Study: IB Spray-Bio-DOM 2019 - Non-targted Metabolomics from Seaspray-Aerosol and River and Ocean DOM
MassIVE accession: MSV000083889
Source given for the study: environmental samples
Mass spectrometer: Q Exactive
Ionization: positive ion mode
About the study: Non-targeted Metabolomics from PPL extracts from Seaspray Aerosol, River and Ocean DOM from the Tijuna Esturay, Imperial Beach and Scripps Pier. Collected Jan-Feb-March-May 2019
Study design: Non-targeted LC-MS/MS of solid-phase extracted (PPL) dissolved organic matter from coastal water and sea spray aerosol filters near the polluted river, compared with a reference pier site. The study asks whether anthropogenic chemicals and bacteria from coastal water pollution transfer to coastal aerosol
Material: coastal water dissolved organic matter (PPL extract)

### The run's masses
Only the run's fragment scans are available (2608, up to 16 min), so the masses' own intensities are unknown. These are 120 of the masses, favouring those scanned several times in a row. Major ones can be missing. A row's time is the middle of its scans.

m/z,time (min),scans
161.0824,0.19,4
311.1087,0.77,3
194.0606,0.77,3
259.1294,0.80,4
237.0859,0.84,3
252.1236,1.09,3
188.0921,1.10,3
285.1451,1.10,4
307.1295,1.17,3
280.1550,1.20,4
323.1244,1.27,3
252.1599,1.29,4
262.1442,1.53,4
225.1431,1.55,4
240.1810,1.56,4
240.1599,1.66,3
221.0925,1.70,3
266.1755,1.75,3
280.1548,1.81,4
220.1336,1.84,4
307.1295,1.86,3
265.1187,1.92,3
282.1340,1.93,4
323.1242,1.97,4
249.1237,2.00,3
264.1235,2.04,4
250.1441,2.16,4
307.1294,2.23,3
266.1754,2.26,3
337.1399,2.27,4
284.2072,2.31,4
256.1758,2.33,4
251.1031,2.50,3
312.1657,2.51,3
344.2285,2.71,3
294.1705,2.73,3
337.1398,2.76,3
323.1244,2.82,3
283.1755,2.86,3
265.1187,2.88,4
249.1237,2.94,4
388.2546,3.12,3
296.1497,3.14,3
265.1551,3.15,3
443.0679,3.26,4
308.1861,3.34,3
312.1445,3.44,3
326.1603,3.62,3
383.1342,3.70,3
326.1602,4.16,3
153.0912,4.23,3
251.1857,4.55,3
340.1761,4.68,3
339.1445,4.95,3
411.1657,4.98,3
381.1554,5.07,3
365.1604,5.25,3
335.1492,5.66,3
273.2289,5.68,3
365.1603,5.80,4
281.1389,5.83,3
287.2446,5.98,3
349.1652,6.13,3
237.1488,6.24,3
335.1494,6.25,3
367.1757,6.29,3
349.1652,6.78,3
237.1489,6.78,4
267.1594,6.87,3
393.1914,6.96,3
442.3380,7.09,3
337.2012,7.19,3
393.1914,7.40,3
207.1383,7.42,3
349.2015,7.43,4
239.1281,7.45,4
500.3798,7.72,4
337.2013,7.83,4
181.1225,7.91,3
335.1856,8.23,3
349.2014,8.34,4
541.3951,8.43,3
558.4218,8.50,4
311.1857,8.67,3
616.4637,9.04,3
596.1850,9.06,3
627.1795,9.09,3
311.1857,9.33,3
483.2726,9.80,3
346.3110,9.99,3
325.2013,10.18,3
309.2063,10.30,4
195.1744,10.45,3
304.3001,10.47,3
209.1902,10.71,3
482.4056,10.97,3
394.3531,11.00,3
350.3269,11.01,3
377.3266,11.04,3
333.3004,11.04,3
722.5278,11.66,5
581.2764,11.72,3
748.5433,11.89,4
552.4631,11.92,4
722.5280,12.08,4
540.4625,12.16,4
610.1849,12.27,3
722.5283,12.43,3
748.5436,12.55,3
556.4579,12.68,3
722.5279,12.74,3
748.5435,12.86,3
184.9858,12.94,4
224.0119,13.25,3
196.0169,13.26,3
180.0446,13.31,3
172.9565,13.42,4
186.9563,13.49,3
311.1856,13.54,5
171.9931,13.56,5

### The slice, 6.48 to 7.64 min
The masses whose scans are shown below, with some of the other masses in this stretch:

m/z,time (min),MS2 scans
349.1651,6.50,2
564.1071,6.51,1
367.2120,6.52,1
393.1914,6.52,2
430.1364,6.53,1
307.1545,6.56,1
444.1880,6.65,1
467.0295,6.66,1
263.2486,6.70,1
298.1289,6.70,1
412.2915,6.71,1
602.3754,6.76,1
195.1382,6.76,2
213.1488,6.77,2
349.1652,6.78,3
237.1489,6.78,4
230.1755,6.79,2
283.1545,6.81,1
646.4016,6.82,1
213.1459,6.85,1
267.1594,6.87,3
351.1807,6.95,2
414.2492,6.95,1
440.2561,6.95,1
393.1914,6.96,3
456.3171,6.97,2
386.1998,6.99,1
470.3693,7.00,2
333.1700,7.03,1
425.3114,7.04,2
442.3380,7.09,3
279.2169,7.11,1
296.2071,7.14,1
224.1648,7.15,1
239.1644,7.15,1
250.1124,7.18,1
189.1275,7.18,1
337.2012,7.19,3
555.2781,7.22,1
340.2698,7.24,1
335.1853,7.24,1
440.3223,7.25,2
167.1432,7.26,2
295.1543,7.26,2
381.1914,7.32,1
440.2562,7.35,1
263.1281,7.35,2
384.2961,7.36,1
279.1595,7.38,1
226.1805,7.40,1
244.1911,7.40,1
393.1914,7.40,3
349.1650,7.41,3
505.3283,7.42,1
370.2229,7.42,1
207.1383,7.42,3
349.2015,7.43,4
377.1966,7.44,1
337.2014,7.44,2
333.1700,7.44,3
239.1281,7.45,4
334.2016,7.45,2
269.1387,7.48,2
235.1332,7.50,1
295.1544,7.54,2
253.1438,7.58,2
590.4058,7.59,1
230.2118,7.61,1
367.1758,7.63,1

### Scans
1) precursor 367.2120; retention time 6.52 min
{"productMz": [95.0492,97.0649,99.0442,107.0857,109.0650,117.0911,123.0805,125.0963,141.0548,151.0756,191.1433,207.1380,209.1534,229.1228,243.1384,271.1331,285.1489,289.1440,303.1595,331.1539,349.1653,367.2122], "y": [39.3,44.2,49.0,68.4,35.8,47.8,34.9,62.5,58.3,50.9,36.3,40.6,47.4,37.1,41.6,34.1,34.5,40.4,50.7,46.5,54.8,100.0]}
The ion is C20H31O6+.
Fragment ions:
95.0492 C6H7O+
97.0649 C6H9O+
99.0442 C5H7O2+
107.0857 C8H11+
109.0650 C7H9O+
117.0911 C6H13O2+
123.0805 C8H11O+
125.0963 C8H13O+
141.0548 C7H9O3+
151.0756 C9H11O2+
191.1433 C13H19O+
207.1380 C13H19O2+
209.1534 C13H21O2+
271.1331 C17H19O3+
285.1489 C18H21O3+
289.1440 C17H21O4+
303.1595 C18H23O4+
367.2122 precursor
Candidates for C20H32O7 [M+H-H2O]+, with the chance of each:
CCC1CC(C)C(=O)C=CC=CC(O)C(C)OC(=O)CC(O)C(OC)C1O 0.19
CCC1C(O)C(C)C(=O)C=CC=CCC(C)OC(=O)CC(O)C(OC)C1O 0.10
not listed 0.71

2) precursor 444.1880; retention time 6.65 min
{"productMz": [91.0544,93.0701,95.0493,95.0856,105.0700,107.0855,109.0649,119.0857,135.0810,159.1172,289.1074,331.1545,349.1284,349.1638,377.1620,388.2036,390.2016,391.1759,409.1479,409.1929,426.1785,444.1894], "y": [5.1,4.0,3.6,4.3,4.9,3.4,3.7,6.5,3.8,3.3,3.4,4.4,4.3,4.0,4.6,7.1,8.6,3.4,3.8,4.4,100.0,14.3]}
Mass differences fit H2O to 426.1785. Small ions: 119.0857 C9H11+, 91.0544 C7H7+.

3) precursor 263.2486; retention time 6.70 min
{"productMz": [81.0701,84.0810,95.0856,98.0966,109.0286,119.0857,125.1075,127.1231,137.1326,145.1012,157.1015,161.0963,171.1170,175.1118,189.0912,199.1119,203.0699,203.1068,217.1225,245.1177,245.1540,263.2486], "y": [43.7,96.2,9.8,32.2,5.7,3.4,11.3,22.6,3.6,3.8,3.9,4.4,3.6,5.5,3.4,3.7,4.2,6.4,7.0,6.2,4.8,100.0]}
The ion is C17H31N2+.
Fragment ions:
81.0701 C6H9+
84.0810 C5H10N+
95.0856 C7H11+
98.0966 C6H12N+
125.1075 C7H13N2+
127.1231 C7H15N2+
263.2486 precursor

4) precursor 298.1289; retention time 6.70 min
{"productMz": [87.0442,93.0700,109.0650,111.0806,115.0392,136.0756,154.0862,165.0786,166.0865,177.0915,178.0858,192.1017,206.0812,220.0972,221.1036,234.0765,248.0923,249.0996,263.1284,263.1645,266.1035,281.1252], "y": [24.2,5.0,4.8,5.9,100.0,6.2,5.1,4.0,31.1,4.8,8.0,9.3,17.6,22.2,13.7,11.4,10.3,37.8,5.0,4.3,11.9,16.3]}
The ion is C14H20NO6+.
Fragment ions:
87.0442 C4H7O2+
93.0700 C7H9+
109.0650 C7H9O+
111.0806 C7H11O+
115.0392 C5H7O3+
136.0756 C8H10NO+
154.0862 C8H12NO2+
166.0865 C9H12NO2+
177.0915 C11H13O2+
178.0858 C10H12NO2+
192.1017 C11H14NO2+
206.0812 C11H12NO3+
220.0972 C12H14NO3+
234.0765 C12H12NO4+
248.0923 C13H14NO4+
249.0996 C13H15NO4+•
266.1035 C13H16NO5+

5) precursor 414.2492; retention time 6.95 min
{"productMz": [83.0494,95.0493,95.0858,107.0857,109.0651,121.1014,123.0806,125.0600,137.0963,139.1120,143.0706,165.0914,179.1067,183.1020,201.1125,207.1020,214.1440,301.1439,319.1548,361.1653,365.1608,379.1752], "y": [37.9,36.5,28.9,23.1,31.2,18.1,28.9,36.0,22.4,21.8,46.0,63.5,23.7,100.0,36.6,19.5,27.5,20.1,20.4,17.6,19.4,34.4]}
Likely formula C21H35NO7 ([M+H]+, ion C21H36NO7+).
Fragment ions:
83.0494 C5H7O+
95.0493 C6H7O+
95.0858 C7H11+
107.0857 C8H11+
109.0651 C7H9O+
121.1014 C9H13+
123.0806 C8H11O+
125.0600 C7H9O2+
137.0963 C9H13O+
139.1120 C9H15O+
143.0706 C7H11O3+
165.0914 C10H13O2+
179.1067 C11H15O2+
183.1020 C10H15O3+
201.1125 C10H17O4+
207.1020 C12H15O3+
214.1440 C11H20NO3+
301.1439 C18H21O4+
319.1548 C18H23O5+

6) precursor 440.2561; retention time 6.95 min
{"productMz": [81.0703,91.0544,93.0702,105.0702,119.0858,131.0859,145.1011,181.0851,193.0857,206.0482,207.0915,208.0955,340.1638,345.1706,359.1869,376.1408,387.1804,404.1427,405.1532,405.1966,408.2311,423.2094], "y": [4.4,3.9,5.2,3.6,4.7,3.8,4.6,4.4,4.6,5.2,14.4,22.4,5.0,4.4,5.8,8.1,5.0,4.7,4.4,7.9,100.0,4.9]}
Mass differences fit CH4O to 408.2311. Small ions: 93.0702 C7H9+.

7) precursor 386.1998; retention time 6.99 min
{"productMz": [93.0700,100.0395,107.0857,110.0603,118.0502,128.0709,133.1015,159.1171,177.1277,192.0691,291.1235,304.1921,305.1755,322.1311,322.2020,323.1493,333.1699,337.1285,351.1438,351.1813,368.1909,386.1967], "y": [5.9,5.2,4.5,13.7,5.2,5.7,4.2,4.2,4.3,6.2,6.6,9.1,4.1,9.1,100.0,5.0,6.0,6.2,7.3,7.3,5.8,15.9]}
Best ion formula, uncertain: C19H32NO5S+.
Fragment ions:
93.0700 C7H9+
100.0395 C4H6NO2+
107.0857 C8H11+
110.0603 C6H8NO+
118.0502 C4H8NO3+
128.0709 C6H10NO2+
133.1015 C10H13+
159.1171 C12H15+
177.1277 C12H17O+
192.0691 C7H14NO3S+
304.1921 C18H26NO3+
305.1755 C18H25O4+
322.2020 C18H28NO4+
386.1967 precursor

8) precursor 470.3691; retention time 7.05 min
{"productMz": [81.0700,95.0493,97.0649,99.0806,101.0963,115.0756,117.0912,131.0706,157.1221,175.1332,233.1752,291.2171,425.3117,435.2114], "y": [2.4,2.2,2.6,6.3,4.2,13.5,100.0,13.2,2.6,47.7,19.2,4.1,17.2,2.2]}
Likely formula C23H48O8 ([M+NH4]+, ion C23H52NO8+). This scan alone may not settle the call.
Fragment ions:
99.0806 C6H11O+
101.0963 C6H13O+
115.0756 C6H11O2+
117.0912 C6H13O2+
131.0706 C6H11O3+
175.1332 C9H19O3+
233.1752 C12H25O4+
425.3117 C21H45O8+
Candidates for C23H48O8 [M+NH4]+, with the chance of each:
CCOC(C)COC(C)COC(C)COC(C)COC(C)COC(C)COC(C)CO 0.19
CCOCC(C)OCC(C)OCC(C)OCC(C)OCC(C)OCC(C)OCC(C)O 0.18
not listed 0.63

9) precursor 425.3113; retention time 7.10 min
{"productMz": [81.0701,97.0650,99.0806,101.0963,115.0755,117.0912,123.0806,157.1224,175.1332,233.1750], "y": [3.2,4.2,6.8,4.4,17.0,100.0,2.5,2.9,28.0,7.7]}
Tentatively PPG (7), CC(O)COC(C)COC(C)COC(C)COC(C)COC(C)COC(C)CO (C21H44O8, [M+H]+). Likely class: Organooxygen compounds.
Fragment ions:
97.0650 C6H9O+
99.0806 C6H11O+
101.0963 C6H13O+
115.0755 C6H11O2+
117.0912 C6H13O2+
175.1332 C9H19O3+
233.1750 C12H25O4+
Candidates for C21H44O8 [M+H]+, with the chance of each:
PPG (7), CC(O)COC(C)COC(C)COC(C)COC(C)COC(C)COC(C)CO 0.56
CC(O)COCC(C)OCC(C)OCC(C)OCC(C)OCC(C)OCC(C)O 0.07
OCCCOCCCOCCCOCCCOCCCOCCCOCCCO 0.06
not listed 0.31

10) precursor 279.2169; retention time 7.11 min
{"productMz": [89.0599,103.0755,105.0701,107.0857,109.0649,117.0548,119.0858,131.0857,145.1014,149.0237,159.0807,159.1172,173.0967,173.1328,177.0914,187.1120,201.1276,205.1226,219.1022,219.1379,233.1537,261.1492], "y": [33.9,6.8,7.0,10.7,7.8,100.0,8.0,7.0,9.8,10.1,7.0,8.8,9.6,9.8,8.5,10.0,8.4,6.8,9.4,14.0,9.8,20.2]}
Likely formula C14H30O5 ([M+H]+, ion C14H31O5+). This scan alone may not settle the call.
Fragment ions:
89.0599 C4H9O2+
103.0755 C5H11O2+
105.0701 C8H9+
107.0857 C8H11+
109.0649 C7H9O+
117.0548 C5H9O3+
119.0858 C9H11+
131.0857 C10H11+
145.1014 C11H13+
Candidates for C14H30O5 [M+H]+, with the chance of each:
1-[2-[2-[2-(2-methoxyethoxy)ethoxy]ethoxy]ethoxy]pentane, CCCCCOCCOCCOCCOCCOC 0.16
COCCOCCOCCOCCOCCC(C)C 0.09
not listed 0.75

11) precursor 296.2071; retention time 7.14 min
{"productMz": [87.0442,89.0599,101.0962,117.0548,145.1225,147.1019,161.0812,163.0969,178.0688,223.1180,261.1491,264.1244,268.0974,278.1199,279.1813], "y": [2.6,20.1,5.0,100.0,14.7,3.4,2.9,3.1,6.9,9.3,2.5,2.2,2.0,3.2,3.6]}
Tentatively methyl 2-[2-[2-(2-butoxyethoxy)ethoxy]ethoxy]acetate, CCCCOCCOCCOCCOCC(=O)OC (C13H26O6, [M+NH4]+).
Fragment ions:
89.0599 C4H9O2+
101.0962 C6H13O+
117.0548 C5H9O3+
145.1225 C8H17O2+
223.1180 C9H19O6+
Candidates for C13H26O6 [M+NH4]+, with the chance of each:
methyl 2-[2-[2-(2-butoxyethoxy)ethoxy]ethoxy]acetate, CCCCOCCOCCOCCOCC(=O)OC 0.65
not listed 0.35

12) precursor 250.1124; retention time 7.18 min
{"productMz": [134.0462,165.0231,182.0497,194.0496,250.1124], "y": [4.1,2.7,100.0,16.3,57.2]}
Tentatively N-(3-methylbut-2-enyl)-2-methylsulfanyl-7H-purin-6-amine, CSc1nc(NCC=C(C)C)c2[nH]cnc2n1 (C11H15N5S, [M+H]+).
Fragment ions:
134.0462 C5H4N5+
182.0497 C6H8N5S+
194.0496 C7H8N5S+
250.1124 precursor
Candidates for C11H15N5S [M+H]+, with the chance of each:
N-(3-methylbut-2-enyl)-2-methylsulfanyl-7H-purin-6-amine, CSc1nc(NCC=C(C)C)c2[nH]cnc2n1 0.61
not listed 0.39

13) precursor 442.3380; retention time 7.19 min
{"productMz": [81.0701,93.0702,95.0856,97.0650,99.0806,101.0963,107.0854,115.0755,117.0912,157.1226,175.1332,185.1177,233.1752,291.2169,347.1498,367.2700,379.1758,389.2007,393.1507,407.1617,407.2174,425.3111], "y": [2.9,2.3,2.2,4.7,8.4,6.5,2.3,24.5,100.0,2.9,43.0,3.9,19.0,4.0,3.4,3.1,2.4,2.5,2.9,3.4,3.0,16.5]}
Comes out with scan 9, and together they fit one molecule, C21H44O8, as [M+H]+ there and [M+NH4]+ here. Tentatively PPG (7), CC(O)COC(C)COC(C)COC(C)COC(C)COC(C)COC(C)CO (C21H44O8, [M+NH4]+). Likely class: Organooxygen compounds.
Fragment ions:
97.0650 C6H9O+
99.0806 C6H11O+
101.0963 C6H13O+
115.0755 C6H11O2+
117.0912 C6H13O2+
175.1332 C9H19O3+
233.1752 C12H25O4+
425.3111 C21H45O8+
Candidates for C21H44O8 [M+NH4]+, with the chance of each:
PPG (7), CC(O)COC(C)COC(C)COC(C)COC(C)COC(C)COC(C)CO 0.65
CC(O)COCC(C)OCC(C)OCC(C)OCC(C)OCC(C)OCC(C)O 0.04
not listed 0.31

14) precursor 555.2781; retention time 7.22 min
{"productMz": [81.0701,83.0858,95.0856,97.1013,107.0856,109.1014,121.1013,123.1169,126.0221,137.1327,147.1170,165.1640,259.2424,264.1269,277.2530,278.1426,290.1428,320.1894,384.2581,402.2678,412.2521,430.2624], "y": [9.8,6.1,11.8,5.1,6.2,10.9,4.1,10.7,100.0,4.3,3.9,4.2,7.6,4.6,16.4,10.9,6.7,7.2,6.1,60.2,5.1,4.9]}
Likely formula C24H46N2O8S2 ([M+H]+, ion C24H47N2O8S2+).
Fragment ions:
81.0701 C6H9+
83.0858 C6H11+
95.0856 C7H11+
97.1013 C7H13+
107.0856 C8H11+
109.1014 C8H13+
121.1013 C9H13+
123.1169 C9H15+
126.0221 C2H8NO3S+
137.1327 C10H17+
165.1640 C12H21+
259.2424 C19H31+
264.1269 C11H22NO4S+
277.2530 C19H33O+
278.1426 C12H24NO4S+
290.1428 C13H24NO4S+
320.1894 C15H30NO4S+
384.2581 C21H38NO3S+
402.2678 C21H40NO4S+
412.2521 C22H38NO4S+
430.2624 C22H40NO5S+

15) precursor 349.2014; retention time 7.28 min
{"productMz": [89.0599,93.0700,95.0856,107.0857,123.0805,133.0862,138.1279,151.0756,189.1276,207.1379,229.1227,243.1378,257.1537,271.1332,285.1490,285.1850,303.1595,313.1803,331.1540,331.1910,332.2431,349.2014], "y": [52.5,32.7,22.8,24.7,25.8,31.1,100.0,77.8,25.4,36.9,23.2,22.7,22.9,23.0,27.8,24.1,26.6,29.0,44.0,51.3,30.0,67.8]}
Likely formula C20H28O5 ([M+H]+, ion C20H29O5+).
Fragment ions:
93.0700 C7H9+
95.0856 C7H11+
107.0857 C8H11+
123.0805 C8H11O+
151.0756 C9H11O2+
189.1276 C13H17O+
207.1379 C13H19O2+
229.1227 C15H17O2+
243.1378 C16H19O2+
257.1537 C17H21O2+
271.1332 C17H19O3+
285.1490 C18H21O3+
285.1850 C19H25O2+
303.1595 C18H23O4+
313.1803 C20H25O3+
331.1910 C20H27O4+
349.2014 precursor

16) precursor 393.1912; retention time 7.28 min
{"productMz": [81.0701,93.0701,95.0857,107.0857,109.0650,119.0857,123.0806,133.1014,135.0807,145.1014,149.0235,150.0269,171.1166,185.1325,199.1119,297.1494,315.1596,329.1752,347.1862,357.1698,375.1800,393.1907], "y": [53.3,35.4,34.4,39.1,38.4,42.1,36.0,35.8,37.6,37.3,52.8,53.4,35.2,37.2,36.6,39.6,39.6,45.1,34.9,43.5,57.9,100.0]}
Likely formula C21H28O7 ([M+H]+, ion C21H29O7+).
Fragment ions:
81.0701 C6H9+
93.0701 C7H9+
95.0857 C7H11+
107.0857 C8H11+
109.0650 C7H9O+
119.0857 C9H11+
123.0806 C8H11O+
133.1014 C10H13+
135.0807 C9H11O+
145.1014 C11H13+
149.0235 C8H5O3+
171.1166 C13H15+
185.1325 C14H17+
199.1119 C14H15O+
297.1494 C19H21O3+
315.1596 C19H23O4+
329.1752 C20H25O4+
347.1862 C20H27O5+
357.1698 C21H25O5+
375.1800 C21H27O6+
393.1907 precursor
Candidates for C21H28O7 [M+H]+, with the chance of each:
COC1=C(C)C2CC(=O)OC3C(O)C4C(C)CC(O)C(=O)C4(C)C(C1=O)C23C 0.08
Nothospondin, COC1=C(C)C2CC(=O)OC3CC4C(C)C(O)C(O)C(=O)C4(C)C(C1=O)C32C 0.05
Picrasin G, COC1=C(C)C2(O)CC(=O)OC3CC4C(C)CC(O)C(=O)C4(C)C(C1=O)C32C 0.05
not listed 0.82

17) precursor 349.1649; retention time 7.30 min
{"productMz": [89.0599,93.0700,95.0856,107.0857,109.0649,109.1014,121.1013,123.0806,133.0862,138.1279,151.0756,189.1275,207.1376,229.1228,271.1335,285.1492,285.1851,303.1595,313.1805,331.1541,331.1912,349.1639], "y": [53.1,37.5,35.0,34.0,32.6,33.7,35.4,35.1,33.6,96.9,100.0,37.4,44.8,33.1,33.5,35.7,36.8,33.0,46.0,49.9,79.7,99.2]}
Likely formula C19H24O6 ([M+H]+, ion C19H25O6+).
Fragment ions:
89.0599 C4H9O2+
93.0700 C7H9+
95.0856 C7H11+
107.0857 C8H11+
109.0649 C7H9O+
109.1014 C8H13+
121.1013 C9H13+
123.0806 C8H11O+
133.0862 C6H13O3+
151.0756 C9H11O2+
189.1275 C13H17O+
207.1376 C13H19O2+
229.1228 C15H17O2+
271.1335 C17H19O3+
285.1492 C18H21O3+
303.1595 C18H23O4+
331.1541 C19H23O5+
349.1639 precursor
Candidates for C19H24O6 [M+H]+, with the chance of each:
Abyssomicin I, CC1CCC(=O)C2=C3OC4(C)C(C)CC3(OC2=O)C(C=CC1O)C4O 0.08
Abybetaomicin H, CC1CC(C)C(=O)C2=C3OC4C(C)CC3(OC2=O)C(CCC1=O)C4O 0.03
not listed 0.89

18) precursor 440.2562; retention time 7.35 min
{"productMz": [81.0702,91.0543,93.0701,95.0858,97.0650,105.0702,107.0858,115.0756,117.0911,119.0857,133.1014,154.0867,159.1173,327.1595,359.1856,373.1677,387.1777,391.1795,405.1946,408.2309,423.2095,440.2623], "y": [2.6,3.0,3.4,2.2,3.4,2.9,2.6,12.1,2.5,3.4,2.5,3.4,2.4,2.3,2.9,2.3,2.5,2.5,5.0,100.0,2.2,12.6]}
Mass differences fit CH4O to 408.2309. Small ions: 115.0756 C6H11O2+. Ranked ion formulas (unconfirmed): C23H39NO5P+ 0.49.

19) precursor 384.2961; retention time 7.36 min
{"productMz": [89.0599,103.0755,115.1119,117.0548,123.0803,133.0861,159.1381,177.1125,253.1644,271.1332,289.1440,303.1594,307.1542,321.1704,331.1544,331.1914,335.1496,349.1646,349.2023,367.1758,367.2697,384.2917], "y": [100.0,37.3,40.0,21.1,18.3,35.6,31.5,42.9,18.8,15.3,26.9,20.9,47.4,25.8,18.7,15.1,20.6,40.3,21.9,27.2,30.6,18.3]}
Likely formula C18H38O7 ([M+NH4]+, ion C18H42NO7+).
Fragment ions:
89.0599 C4H9O2+
103.0755 C5H11O2+
115.1119 C7H15O+
117.0548 C5H9O3+
123.0803 C8H11O+
133.0861 C6H13O3+
159.1381 C9H19O2+
177.1125 C8H17O4+
253.1644 C11H25O6+
367.2697 C18H39O7+
384.2917 precursor

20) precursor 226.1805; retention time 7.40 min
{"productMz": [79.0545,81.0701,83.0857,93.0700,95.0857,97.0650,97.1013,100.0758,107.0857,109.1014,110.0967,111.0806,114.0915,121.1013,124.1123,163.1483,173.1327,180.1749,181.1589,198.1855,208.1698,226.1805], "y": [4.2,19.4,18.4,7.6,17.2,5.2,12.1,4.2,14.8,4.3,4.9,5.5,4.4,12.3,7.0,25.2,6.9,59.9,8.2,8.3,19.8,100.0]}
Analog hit: Brassylic acid | O=C(O)CCCCCCCCCCCC(=O)O | [M+H-H2O]+ | delta -0.9840 | +HN -O. Ion formula C13H24NO2+. Most simply O replaced by NH (such as acid to amide), position undetermined. The formula is firmer than the structure.
Fragment ions:
79.0545 C6H7+
81.0701 C6H9+
83.0857 C6H11+
93.0700 C7H9+
95.0857 C7H11+
97.0650 C6H9O+
97.1013 C7H13+
100.0758 C5H10NO+
107.0857 C8H11+
109.1014 C8H13+
110.0967 C7H12N+
111.0806 C7H11O+
114.0915 C6H12NO+
121.1013 C9H13+
124.1123 C8H14N+
163.1483 C12H19+
173.1327 C13H17+
180.1749 C12H22N+
181.1589 C12H21O+
208.1698 C13H22NO+
226.1805 precursor

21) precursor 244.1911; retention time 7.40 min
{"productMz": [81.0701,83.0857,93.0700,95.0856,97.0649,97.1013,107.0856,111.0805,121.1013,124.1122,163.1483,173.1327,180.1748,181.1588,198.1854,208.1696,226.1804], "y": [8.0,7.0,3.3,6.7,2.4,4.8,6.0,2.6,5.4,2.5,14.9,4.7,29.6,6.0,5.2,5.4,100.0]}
Likely formula C13H25NO3 ([M+H]+, ion C13H26NO3+).
Fragment ions:
81.0701 C6H9+
83.0857 C6H11+
95.0856 C7H11+
97.1013 C7H13+
107.0856 C8H11+
121.1013 C9H13+
163.1483 C12H19+
173.1327 C13H17+
180.1748 C12H22N+
181.1588 C12H21O+
198.1854 C12H24NO+
208.1696 C13H22NO+
226.1804 C13H24NO2+
Candidates for C13H25NO3 [M+H]+, with the chance of each:
13-amino-13-oxotridecanoic acid, NC(=O)CCCCCCCCCCCC(=O)O (in silico) 0.21
not listed 0.79

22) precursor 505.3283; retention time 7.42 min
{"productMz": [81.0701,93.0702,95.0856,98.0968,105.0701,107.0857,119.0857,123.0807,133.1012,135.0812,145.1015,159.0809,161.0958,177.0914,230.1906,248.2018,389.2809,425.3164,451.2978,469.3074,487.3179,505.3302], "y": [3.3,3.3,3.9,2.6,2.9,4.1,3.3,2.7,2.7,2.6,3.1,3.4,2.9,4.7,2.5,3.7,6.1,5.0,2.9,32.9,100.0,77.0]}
Likely formula C28H44N2O6 ([M+H]+, ion C28H45N2O6+).
Fragment ions:
107.0857 C8H11+
177.0914 C11H13O2+
389.2809 C23H37N2O3+
425.3164 C27H41N2O2+
469.3074 C28H41N2O4+
487.3179 C28H43N2O5+
505.3302 precursor

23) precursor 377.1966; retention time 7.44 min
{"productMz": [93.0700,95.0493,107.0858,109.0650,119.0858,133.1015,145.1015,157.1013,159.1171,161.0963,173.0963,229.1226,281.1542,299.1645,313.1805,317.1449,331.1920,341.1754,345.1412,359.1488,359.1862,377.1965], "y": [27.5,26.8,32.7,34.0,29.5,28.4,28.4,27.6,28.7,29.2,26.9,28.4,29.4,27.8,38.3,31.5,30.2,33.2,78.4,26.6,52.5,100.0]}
Likely formula C21H28O6 ([M+H]+, ion C21H29O6+).
Fragment ions:
93.0700 C7H9+
95.0493 C6H7O+
107.0858 C8H11+
109.0650 C7H9O+
119.0858 C9H11+
133.1015 C10H13+
145.1015 C11H13+
157.1013 C12H13+
159.1171 C12H15+
161.0963 C11H13O+
173.0963 C12H13O+
229.1226 C15H17O2+
281.1542 C19H21O2+
299.1645 C19H23O3+
313.1805 C20H25O3+
341.1754 C21H25O4+
359.1862 C21H27O5+
377.1965 precursor
Candidates for C21H28O6 [M+H]+, with the chance of each:
picrasin B, COC1=C(C)C2CC(=O)OC3CC4C(C)CC(O)C(=O)C4(C)C(C1=O)C32C 0.08
12alpha-Hydroxy-13,18-dehydroparain, C=C1C(O)C(O)C2C3(C)C(=O)C(OC)=CC(C)C3CC3OC(=O)CC1C32C 0.03
not listed 0.89

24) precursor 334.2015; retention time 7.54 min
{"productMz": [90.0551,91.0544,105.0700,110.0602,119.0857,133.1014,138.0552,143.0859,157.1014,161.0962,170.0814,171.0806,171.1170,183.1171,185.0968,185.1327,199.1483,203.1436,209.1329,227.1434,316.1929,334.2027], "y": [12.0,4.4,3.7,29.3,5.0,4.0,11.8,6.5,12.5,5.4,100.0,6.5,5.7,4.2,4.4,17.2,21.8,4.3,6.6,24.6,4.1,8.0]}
The ion is C19H28NO4+.
Fragment ions:
90.0551 C3H8NO2+
91.0544 C7H7+
110.0602 C6H8NO+
119.0857 C9H11+
138.0552 C7H8NO2+
143.0859 C11H11+
157.1014 C12H13+
161.0962 C11H13O+
170.0814 C8H12NO3+
171.0806 C12H11O+
171.1170 C13H15+
183.1171 C14H15+
185.0968 C13H13O+
185.1327 C14H17+
199.1483 C15H19+
203.1436 C14H19O+
209.1329 C16H17+
227.1434 C16H19O+
334.2027 precursor

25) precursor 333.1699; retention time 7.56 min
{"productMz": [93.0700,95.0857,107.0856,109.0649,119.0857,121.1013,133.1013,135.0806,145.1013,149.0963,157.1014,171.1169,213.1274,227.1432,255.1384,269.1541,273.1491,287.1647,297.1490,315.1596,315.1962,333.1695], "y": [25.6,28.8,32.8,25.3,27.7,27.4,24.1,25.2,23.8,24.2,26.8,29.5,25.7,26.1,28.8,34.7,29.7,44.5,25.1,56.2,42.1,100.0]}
The ion is C19H25O5+.
Fragment ions:
93.0700 C7H9+
95.0857 C7H11+
107.0856 C8H11+
109.0649 C7H9O+
119.0857 C9H11+
121.1013 C9H13+
133.1013 C10H13+
135.0806 C9H11O+
145.1013 C11H13+
149.0963 C10H13O+
157.1014 C12H13+
171.1169 C13H15+
213.1274 C15H17O+
227.1432 C16H19O+
255.1384 C17H19O2+
269.1541 C18H21O2+
273.1491 C17H21O3+
287.1647 C18H23O3+
297.1490 C19H21O3+
315.1596 C19H23O4+
333.1695 precursor

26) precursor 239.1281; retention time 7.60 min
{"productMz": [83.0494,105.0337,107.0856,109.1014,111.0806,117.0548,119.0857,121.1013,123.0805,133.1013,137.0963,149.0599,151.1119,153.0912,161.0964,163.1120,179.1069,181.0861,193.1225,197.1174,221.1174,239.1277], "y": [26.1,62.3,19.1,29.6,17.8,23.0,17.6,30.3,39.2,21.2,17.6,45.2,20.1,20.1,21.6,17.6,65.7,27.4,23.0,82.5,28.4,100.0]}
Likely formula C13H18O4 ([M+H]+, ion C13H19O4+).
Fragment ions:
83.0494 C5H7O+
105.0337 C7H5O+
107.0856 C8H11+
109.1014 C8H13+
111.0806 C7H11O+
117.0548 C5H9O3+
119.0857 C9H11+
121.1013 C9H13+
123.0805 C8H11O+
133.1013 C10H13+
137.0963 C9H13O+
149.0599 C9H9O2+
151.1119 C10H15O+
153.0912 C9H13O2+
161.0964 C11H13O+
163.1120 C11H15O+
179.1069 C11H15O2+
181.0861 C10H13O3+
193.1225 C12H17O2+
197.1174 C11H17O3+
221.1174 C13H17O3+
239.1277 precursor

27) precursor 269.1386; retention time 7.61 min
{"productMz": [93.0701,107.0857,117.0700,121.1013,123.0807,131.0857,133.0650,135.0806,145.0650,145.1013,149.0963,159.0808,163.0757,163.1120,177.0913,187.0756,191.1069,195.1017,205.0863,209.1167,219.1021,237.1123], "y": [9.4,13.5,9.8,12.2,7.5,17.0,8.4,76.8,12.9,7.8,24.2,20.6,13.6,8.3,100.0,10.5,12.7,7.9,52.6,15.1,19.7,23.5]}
The ion is C14H21O5+.
Fragment ions:
93.0701 C7H9+
107.0857 C8H11+
117.0700 C9H9+
121.1013 C9H13+
123.0807 C8H11O+
131.0857 C10H11+
133.0650 C9H9O+
135.0806 C9H11O+
145.0650 C10H9O+
145.1013 C11H13+
149.0963 C10H13O+
159.0808 C11H11O+
163.0757 C10H11O2+
163.1120 C11H15O+
177.0913 C11H13O2+
187.0756 C12H11O2+
191.1069 C12H15O2+
195.1017 C11H15O3+
205.0863 C12H13O3+
209.1167 C12H17O3+
219.1021 C13H15O3+
237.1123 C13H17O4+

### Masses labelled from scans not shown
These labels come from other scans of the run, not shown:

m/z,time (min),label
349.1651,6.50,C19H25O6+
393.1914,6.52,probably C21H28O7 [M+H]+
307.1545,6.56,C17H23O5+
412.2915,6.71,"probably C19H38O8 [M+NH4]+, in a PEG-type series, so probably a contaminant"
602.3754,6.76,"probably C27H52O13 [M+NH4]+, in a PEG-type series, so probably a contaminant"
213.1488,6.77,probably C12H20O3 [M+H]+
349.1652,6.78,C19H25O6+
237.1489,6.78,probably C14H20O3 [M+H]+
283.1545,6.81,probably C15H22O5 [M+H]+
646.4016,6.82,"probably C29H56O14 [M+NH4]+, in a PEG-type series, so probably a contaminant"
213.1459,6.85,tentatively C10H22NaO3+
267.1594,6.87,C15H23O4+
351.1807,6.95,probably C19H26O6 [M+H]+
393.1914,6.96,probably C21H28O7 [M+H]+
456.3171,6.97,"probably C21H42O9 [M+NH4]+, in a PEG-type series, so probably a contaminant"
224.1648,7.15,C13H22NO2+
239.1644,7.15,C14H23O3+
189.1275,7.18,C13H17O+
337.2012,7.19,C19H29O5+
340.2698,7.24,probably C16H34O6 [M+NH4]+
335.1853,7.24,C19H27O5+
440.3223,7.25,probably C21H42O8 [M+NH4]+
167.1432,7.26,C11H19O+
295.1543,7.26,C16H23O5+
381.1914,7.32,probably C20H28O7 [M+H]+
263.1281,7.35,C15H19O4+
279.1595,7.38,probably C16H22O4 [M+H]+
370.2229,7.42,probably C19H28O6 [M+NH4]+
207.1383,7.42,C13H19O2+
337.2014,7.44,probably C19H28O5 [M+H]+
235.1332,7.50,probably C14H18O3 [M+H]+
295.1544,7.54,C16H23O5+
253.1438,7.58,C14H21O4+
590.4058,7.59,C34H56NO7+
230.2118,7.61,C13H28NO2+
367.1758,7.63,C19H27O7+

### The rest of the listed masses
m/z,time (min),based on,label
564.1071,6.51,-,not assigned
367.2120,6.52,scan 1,C20H31O6+
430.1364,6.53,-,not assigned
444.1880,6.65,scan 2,not assigned
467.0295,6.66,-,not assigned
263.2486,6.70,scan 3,C17H31N2+
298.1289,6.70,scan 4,C14H20NO6+
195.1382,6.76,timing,probably [M+H-H2O]+ of the molecule that gives 213.1488 (C12H20O3)
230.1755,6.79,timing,probably [M+NH4]+ of the molecule that gives 213.1488 (C12H20O3)
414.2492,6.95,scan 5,probably C21H35NO7 [M+H]+
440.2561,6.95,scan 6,not assigned
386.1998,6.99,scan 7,tentatively C19H32NO5S+
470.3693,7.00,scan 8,probably C23H48O8 [M+NH4]+
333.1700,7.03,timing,probably [M+H-H2O]+ of the molecule that gives 351.1807 (C19H26O6)
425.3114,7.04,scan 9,"tentatively PPG (7), C21H44O8 [M+H]+, usually a lab contaminant"
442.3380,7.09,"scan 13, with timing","probably [M+NH4]+ of the molecule that gives 425.3114 (tentatively PPG (7)), usually a lab contaminant"
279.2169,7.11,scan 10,probably C14H30O5 [M+H]+
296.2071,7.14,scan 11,"tentatively methyl 2-[2-[2-(2-butoxyethoxy)ethoxy]ethoxy]acetate, C13H26O6 [M+NH4]+, usually a lab contaminant"
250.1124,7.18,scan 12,"tentatively N-(3-methylbut-2-enyl)-2-methylsulfanyl-7H-purin-6-amine, C11H15N5S [M+H]+"
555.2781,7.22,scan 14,probably C24H46N2O8S2 [M+H]+
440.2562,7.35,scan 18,not assigned
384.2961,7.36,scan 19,probably C18H38O7 [M+NH4]+
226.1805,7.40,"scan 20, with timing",probably [M+H-H2O]+ of the molecule that gives 244.1911 (C13H25NO3)
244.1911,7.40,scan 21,probably C13H25NO3 [M+H]+
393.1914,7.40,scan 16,probably C21H28O7 [M+H]+
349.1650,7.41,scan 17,probably C19H24O6 [M+H]+
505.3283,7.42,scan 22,probably C28H44N2O6 [M+H]+
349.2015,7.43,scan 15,probably C20H28O5 [M+H]+
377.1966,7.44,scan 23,probably C21H28O6 [M+H]+
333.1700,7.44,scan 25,C19H25O5+
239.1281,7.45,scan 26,probably C13H18O4 [M+H]+
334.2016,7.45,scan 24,C19H28NO4+
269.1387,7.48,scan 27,C14H21O5+

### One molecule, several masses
- At 6.77 min, 3 masses probably come from one molecule, C12H20O3: 213.1488 [M+H]+, 230.1755 [M+NH4]+ and 195.1382 [M+H-H2O]+.
- At 6.95 min, 2 masses probably come from one molecule, C19H26O6: 351.1807 [M+H]+ and 333.1700 [M+H-H2O]+.
- At 7.04 min, 2 masses probably come from one molecule, tentatively PPG (7) (C21H44O8), usually a lab contaminant: 425.3114 [M+H]+ and 442.3380 [M+NH4]+.
- At 7.40 min, 2 masses probably come from one molecule, C13H25NO3: 244.1911 [M+H]+ and 226.1805 [M+H-H2O]+.